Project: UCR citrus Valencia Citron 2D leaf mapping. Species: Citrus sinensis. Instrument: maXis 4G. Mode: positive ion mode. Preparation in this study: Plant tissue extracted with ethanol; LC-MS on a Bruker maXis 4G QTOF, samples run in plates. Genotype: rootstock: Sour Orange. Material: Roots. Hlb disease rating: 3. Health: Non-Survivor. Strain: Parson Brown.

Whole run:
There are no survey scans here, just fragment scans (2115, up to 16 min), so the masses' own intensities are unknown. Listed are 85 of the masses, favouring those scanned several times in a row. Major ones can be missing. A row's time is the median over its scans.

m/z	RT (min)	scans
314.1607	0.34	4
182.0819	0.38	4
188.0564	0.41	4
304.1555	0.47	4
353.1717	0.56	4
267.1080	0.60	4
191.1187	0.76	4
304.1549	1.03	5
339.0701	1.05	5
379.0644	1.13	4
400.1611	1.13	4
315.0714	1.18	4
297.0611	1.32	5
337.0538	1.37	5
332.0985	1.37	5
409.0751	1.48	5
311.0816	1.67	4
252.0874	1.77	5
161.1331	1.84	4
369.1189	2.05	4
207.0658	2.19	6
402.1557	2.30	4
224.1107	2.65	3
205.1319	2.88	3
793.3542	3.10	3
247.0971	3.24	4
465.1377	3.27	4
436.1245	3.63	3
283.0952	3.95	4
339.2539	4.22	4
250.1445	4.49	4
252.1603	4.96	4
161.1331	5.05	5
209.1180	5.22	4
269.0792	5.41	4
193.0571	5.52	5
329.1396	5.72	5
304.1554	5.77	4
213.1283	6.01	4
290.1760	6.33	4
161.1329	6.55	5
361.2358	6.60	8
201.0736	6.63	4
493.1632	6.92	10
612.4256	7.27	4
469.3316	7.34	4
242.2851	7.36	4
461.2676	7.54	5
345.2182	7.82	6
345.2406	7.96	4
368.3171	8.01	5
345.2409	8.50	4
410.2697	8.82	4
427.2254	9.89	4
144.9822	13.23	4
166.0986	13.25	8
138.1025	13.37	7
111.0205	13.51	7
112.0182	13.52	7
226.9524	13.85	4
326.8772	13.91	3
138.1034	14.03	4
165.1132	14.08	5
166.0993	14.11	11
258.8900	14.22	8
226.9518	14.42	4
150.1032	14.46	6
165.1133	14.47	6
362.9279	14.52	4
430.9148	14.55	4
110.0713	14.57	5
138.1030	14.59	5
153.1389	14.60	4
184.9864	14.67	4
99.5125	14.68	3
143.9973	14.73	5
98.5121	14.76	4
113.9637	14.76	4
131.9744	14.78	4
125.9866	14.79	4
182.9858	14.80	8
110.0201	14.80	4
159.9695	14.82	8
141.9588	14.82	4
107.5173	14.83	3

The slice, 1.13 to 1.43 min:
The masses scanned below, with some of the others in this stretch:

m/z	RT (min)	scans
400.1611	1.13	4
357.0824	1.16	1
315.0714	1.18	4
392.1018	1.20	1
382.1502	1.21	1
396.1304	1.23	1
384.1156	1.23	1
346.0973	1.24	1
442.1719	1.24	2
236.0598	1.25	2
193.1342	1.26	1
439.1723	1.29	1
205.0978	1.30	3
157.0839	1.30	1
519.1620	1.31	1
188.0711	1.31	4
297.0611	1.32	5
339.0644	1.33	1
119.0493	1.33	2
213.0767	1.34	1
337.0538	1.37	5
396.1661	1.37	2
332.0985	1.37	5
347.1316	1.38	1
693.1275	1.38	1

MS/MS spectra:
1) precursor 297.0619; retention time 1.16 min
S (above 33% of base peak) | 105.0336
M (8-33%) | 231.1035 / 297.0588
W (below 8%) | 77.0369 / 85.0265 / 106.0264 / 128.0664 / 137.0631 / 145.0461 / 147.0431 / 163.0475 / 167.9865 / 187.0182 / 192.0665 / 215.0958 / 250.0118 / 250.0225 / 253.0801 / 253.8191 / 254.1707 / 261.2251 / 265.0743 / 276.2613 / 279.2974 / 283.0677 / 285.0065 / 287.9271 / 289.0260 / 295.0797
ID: Likely formula C13H12O8 ([M+H]+, ion C13H13O8+). This scan alone may not settle the call.
Assigned peaks:
  297.0588 = C13H13O8+ (precursor)
  147.0431 = C9H7O2+
  105.0336 = C7H5O+
Possible structures for C13H12O8 [M+H]+ (probability):
  0.08 2-(2-benzoyloxy-2-oxoethyl)-2-hydroxybutanedioic acid, O=C(O)CC(O)(CC(=O)OC(=O)c1ccccc1)C(=O)O
  0.05 2-benzoyloxypropane-1,2,3-tricarboxylic acid, O=C(O)CC(CC(=O)O)(OC(=O)c1ccccc1)C(=O)O
  0.87 other

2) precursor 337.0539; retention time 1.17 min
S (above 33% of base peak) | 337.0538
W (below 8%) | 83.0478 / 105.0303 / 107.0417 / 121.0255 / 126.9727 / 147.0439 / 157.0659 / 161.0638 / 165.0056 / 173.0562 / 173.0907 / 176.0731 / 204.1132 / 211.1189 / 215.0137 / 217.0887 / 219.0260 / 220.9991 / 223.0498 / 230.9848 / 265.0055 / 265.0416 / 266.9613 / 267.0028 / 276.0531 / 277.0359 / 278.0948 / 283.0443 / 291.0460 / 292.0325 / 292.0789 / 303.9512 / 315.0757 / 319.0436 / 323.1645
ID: Composition C13H14NaO9+; not identified further. This ion alone may not settle the call.

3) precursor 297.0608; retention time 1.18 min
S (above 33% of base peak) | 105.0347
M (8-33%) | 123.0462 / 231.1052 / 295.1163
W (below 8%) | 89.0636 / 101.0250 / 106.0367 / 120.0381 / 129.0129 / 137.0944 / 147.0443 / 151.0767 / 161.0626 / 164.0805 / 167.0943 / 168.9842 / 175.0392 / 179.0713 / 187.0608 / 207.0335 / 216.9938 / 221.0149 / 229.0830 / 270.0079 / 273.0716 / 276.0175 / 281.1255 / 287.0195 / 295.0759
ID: Likely formula C13H12O8 ([M+H]+, ion C13H13O8+). This scan alone may not settle the call.
Assigned peaks:
  179.0713 = C10H11O3+
  175.0392 = C10H7O3+
  151.0767 = C9H11O2+
  147.0443 = C9H7O2+
  105.0347 = C7H5O+
Possible structures for C13H12O8 [M+H]+ (probability):
  0.08 2-(2-benzoyloxy-2-oxoethyl)-2-hydroxybutanedioic acid, O=C(O)CC(O)(CC(=O)OC(=O)c1ccccc1)C(=O)O
  0.05 2-benzoyloxypropane-1,2,3-tricarboxylic acid, O=C(O)CC(CC(=O)O)(OC(=O)c1ccccc1)C(=O)O
  0.87 other

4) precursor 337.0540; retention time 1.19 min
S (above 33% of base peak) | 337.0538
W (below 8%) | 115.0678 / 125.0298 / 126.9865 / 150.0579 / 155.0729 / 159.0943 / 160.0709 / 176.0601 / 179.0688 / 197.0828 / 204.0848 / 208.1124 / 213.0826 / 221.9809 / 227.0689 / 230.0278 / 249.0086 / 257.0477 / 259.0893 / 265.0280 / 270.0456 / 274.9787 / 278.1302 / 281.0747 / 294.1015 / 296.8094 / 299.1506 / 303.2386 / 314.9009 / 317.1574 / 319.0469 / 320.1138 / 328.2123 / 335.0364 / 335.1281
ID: Composition C13H14NaO9+; not identified further. This ion alone may not settle the call.

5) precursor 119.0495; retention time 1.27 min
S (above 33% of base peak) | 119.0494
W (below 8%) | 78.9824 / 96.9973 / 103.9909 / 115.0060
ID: Composition C8H7O+; not identified further. This scan alone may not settle the call.

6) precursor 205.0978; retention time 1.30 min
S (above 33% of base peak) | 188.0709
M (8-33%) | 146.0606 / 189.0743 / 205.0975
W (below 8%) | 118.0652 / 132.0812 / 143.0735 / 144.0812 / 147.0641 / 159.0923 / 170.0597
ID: [M+H]+ of Tryptophan (C11H12N2O2); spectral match. NC(Cc1c[nH]c2ccccc12)C(=O)O The spectrum does not separate it from O=C(O)CNCc1c[nH]c2ccccc12. (Organoheterocyclic compounds / Indoles and derivatives).
Assigned peaks:
  205.0975 = C11H13N2O2+ (precursor)
  188.0709 = C11H10NO2+ (loss of NH3)
  170.0597 = C11H8NO+ (loss of H2O + NH3)
  159.0923 = C10H11N2+ (loss of CH2O2)
  146.0606 = C9H8NO+ (loss of C2H5NO)
  144.0812 = C10H10N+ (loss of CH3NO2)
  132.0812 = C9H10N+ (loss of C2H3NO2)
  118.0652 = C8H8N+ (loss of C3H5NO2)

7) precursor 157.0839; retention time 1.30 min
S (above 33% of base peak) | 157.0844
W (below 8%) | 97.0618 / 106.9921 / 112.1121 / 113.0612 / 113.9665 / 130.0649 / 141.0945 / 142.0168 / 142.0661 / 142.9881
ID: Best ion formula, uncertain: C6H14NaO3+. This ion alone may not settle the call.

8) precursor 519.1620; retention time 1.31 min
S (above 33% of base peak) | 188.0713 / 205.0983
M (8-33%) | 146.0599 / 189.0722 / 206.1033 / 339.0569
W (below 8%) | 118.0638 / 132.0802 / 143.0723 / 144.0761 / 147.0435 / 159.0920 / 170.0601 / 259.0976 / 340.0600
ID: Best ion formula, uncertain: C24H27N2O11+.
Assigned peaks:
  205.0983 = C11H13N2O2+
  188.0713 = C11H10NO2+
  170.0601 = C11H8NO+
  159.0920 = C10H11N2+
  146.0599 = C9H8NO+

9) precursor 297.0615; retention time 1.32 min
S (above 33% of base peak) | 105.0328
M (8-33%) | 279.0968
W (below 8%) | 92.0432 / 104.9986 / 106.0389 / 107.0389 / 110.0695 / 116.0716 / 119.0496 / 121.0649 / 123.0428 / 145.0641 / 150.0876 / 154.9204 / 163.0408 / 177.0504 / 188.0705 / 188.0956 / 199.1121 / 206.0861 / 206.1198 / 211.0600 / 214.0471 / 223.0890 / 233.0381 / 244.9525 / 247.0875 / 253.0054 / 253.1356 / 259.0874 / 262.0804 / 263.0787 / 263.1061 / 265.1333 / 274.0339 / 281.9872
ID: Likely formula C13H12O8 ([M+H]+, ion C13H13O8+). This scan alone may not settle the call.
Assigned peaks:
  145.0641 = C10H9O+
  119.0496 = C8H7O+
  105.0328 = C7H5O+
Possible structures for C13H12O8 [M+H]+ (probability):
  0.08 2-(2-benzoyloxy-2-oxoethyl)-2-hydroxybutanedioic acid, O=C(O)CC(O)(CC(=O)OC(=O)c1ccccc1)C(=O)O
  0.05 2-benzoyloxypropane-1,2,3-tricarboxylic acid, O=C(O)CC(CC(=O)O)(OC(=O)c1ccccc1)C(=O)O
  0.87 other

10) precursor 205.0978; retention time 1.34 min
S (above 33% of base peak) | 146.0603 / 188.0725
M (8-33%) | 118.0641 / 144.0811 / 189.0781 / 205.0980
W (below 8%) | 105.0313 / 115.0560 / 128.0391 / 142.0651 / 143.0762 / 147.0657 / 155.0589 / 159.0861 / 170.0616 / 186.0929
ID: Composition C11H13N2O2+; not identified further. This scan alone may not settle the call.

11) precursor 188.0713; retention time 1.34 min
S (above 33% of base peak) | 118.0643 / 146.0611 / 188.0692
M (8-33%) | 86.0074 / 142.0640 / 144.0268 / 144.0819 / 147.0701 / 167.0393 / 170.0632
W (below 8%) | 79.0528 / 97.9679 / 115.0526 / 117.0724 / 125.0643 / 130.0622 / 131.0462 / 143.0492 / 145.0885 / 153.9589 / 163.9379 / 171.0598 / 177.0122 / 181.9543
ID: Appears at about the same time as scan 6, and the two masses fit one molecule, C11H12N2O2, as [M+H]+ there and [M+H-NH3]+ here. That would make the ion C11H10NO2+.
Assigned peaks:
  188.0692 = C11H10NO2+ (precursor)
  146.0611 = C9H8NO+ (loss of C2H2O)
  144.0819 = C10H10N+ (loss of CO2)
  143.0492 = C10H7O+ (loss of CH3NO)
  142.0640 = C10H8N+ (loss of CH2O2)
  118.0643 = C8H8N+ (loss of C3H2O2)
  115.0526 = C9H7+ (loss of C2H3NO2)
  79.0528 = C6H7+

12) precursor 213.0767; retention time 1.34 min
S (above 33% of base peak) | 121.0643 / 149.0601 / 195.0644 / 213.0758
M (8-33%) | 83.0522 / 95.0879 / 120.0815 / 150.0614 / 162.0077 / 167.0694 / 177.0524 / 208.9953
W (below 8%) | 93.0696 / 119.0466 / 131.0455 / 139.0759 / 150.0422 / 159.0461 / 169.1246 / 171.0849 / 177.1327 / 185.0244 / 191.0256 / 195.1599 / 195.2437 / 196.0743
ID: Likely formula C10H12O5 ([M+H]+, ion C10H13O5+).
Assigned peaks:
  213.0758 = C10H13O5+ (precursor)
  195.0644 = C10H11O4+ (loss of H2O)
  167.0694 = C9H11O3+ (loss of CH2O2)
  149.0601 = C9H9O2+ (loss of CH2O2 + H2O)
  139.0759 = C8H11O2+ (loss of C2H2O3)
  121.0643 = C8H9O+ (loss of C2H4O4)
  93.0696 = C7H9+

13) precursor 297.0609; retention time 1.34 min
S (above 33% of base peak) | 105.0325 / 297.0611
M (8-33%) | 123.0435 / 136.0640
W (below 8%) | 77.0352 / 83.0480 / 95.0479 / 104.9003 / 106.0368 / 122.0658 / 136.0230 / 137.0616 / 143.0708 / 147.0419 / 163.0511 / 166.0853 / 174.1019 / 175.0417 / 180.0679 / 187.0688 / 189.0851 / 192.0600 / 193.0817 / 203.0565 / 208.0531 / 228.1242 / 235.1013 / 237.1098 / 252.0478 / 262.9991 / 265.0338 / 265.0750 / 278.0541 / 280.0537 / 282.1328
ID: Likely formula C13H12O8 ([M+H]+, ion C13H13O8+). This scan alone may not settle the call.
Assigned peaks:
  297.0611 = C13H13O8+ (precursor)
  123.0435 = C7H7O2+
  105.0325 = C7H5O+
  95.0479 = C6H7O+
Possible structures for C13H12O8 [M+H]+ (probability):
  0.08 2-(2-benzoyloxy-2-oxoethyl)-2-hydroxybutanedioic acid, O=C(O)CC(O)(CC(=O)OC(=O)c1ccccc1)C(=O)O
  0.05 2-benzoyloxypropane-1,2,3-tricarboxylic acid, O=C(O)CC(CC(=O)O)(OC(=O)c1ccccc1)C(=O)O
  0.87 other

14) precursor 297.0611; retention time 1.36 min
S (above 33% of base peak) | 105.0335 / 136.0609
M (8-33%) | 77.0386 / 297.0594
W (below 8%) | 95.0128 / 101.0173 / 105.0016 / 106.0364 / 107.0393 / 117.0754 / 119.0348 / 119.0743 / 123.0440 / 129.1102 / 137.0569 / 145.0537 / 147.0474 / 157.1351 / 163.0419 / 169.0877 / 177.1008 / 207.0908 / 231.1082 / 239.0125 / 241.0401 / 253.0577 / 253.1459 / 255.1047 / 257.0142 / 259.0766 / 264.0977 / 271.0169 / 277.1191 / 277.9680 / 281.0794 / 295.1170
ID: Likely formula C13H12O8 ([M+H]+, ion C13H13O8+). This scan alone may not settle the call.
Assigned peaks:
  297.0594 = C13H13O8+ (precursor)
  123.0440 = C7H7O2+
  105.0335 = C7H5O+
  95.0128 = C5H3O2+
  77.0386 = C6H5+
Possible structures for C13H12O8 [M+H]+ (probability):
  0.08 2-(2-benzoyloxy-2-oxoethyl)-2-hydroxybutanedioic acid, O=C(O)CC(O)(CC(=O)OC(=O)c1ccccc1)C(=O)O
  0.05 2-benzoyloxypropane-1,2,3-tricarboxylic acid, O=C(O)CC(CC(=O)O)(OC(=O)c1ccccc1)C(=O)O
  0.87 other

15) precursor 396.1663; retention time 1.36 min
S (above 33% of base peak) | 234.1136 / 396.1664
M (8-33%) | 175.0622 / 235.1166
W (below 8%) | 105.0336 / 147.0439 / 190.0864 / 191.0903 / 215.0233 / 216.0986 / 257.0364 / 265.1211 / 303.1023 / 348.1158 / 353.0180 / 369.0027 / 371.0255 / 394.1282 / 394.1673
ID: Likely formula C19H25NO8 ([M+H]+, ion C19H26NO8+).
Assigned peaks:
  396.1664 = C19H26NO8+ (precursor)
  234.1136 = C13H16NO3+
  190.0864 = C11H12NO2+
Possible structures for C19H25NO8 [M+H]+ (probability):
  0.12 CC(O)Cc1cc(=O)c2cc(OC3OC(CO)C(O)C(O)C3O)ccc2n1C (in silico)
  0.88 other

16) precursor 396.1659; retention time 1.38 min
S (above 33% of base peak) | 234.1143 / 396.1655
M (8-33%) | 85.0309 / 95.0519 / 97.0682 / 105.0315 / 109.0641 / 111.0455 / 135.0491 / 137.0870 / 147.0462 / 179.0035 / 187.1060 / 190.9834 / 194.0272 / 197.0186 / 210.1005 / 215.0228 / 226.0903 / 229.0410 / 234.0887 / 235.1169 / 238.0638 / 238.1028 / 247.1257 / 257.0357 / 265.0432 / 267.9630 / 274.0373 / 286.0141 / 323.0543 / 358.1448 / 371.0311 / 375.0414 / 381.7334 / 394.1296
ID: Composition C19H26NO8+; not identified further. This scan alone may not settle the call.

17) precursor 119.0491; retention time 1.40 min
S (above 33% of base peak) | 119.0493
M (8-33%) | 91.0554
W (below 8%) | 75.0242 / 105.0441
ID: Composition C8H7O+; not identified further. This scan alone may not settle the call.
Assigned peaks:
  119.0493 = C8H7O+ (precursor)
  91.0554 = C7H7+ (loss of CO)

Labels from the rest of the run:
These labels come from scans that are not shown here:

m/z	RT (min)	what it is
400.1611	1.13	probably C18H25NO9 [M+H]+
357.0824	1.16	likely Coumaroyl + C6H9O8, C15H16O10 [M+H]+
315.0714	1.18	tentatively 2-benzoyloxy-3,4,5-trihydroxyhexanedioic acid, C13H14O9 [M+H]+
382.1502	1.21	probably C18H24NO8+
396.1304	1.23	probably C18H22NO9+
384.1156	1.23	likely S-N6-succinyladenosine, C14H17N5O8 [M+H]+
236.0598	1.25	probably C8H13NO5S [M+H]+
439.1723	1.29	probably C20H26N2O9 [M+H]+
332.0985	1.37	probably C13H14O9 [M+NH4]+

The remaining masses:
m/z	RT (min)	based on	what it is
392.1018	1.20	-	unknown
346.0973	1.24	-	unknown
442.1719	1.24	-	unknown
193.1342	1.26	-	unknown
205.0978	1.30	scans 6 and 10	putatively Tryptophan or an isomer, C11H12N2O2 [M+H]+
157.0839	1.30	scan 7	tentatively C6H14NaO3+
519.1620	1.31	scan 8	tentatively C24H27N2O11+
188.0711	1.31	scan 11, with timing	probably [M+H-NH3]+ of the molecule that gives 205.0978 (putatively Tryptophan or an isomer)
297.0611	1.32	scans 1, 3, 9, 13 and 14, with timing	probably [M+H-H2O]+ of the molecule that gives 332.0985 (C13H14O9)
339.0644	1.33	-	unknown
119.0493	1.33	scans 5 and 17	probably C8H7O+
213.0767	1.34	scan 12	probably C10H12O5 [M+H]+
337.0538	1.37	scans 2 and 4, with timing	probably [M+Na]+ of the molecule that gives 332.0985 (C13H14O9)
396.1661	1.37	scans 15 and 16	probably C19H25NO8 [M+H]+
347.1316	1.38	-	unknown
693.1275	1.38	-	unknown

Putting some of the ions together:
- At 1.30 min, 2 masses probably come from one molecule, putatively Tryptophan or an isomer (C11H12N2O2): 205.0978 [M+H]+ and 188.0711 [M+H-NH3]+.
- At 1.37 min, 3 masses probably come from one molecule, C13H14O9: 332.0985 [M+NH4]+, 337.0538 [M+Na]+ and 297.0611 [M+H-H2O]+.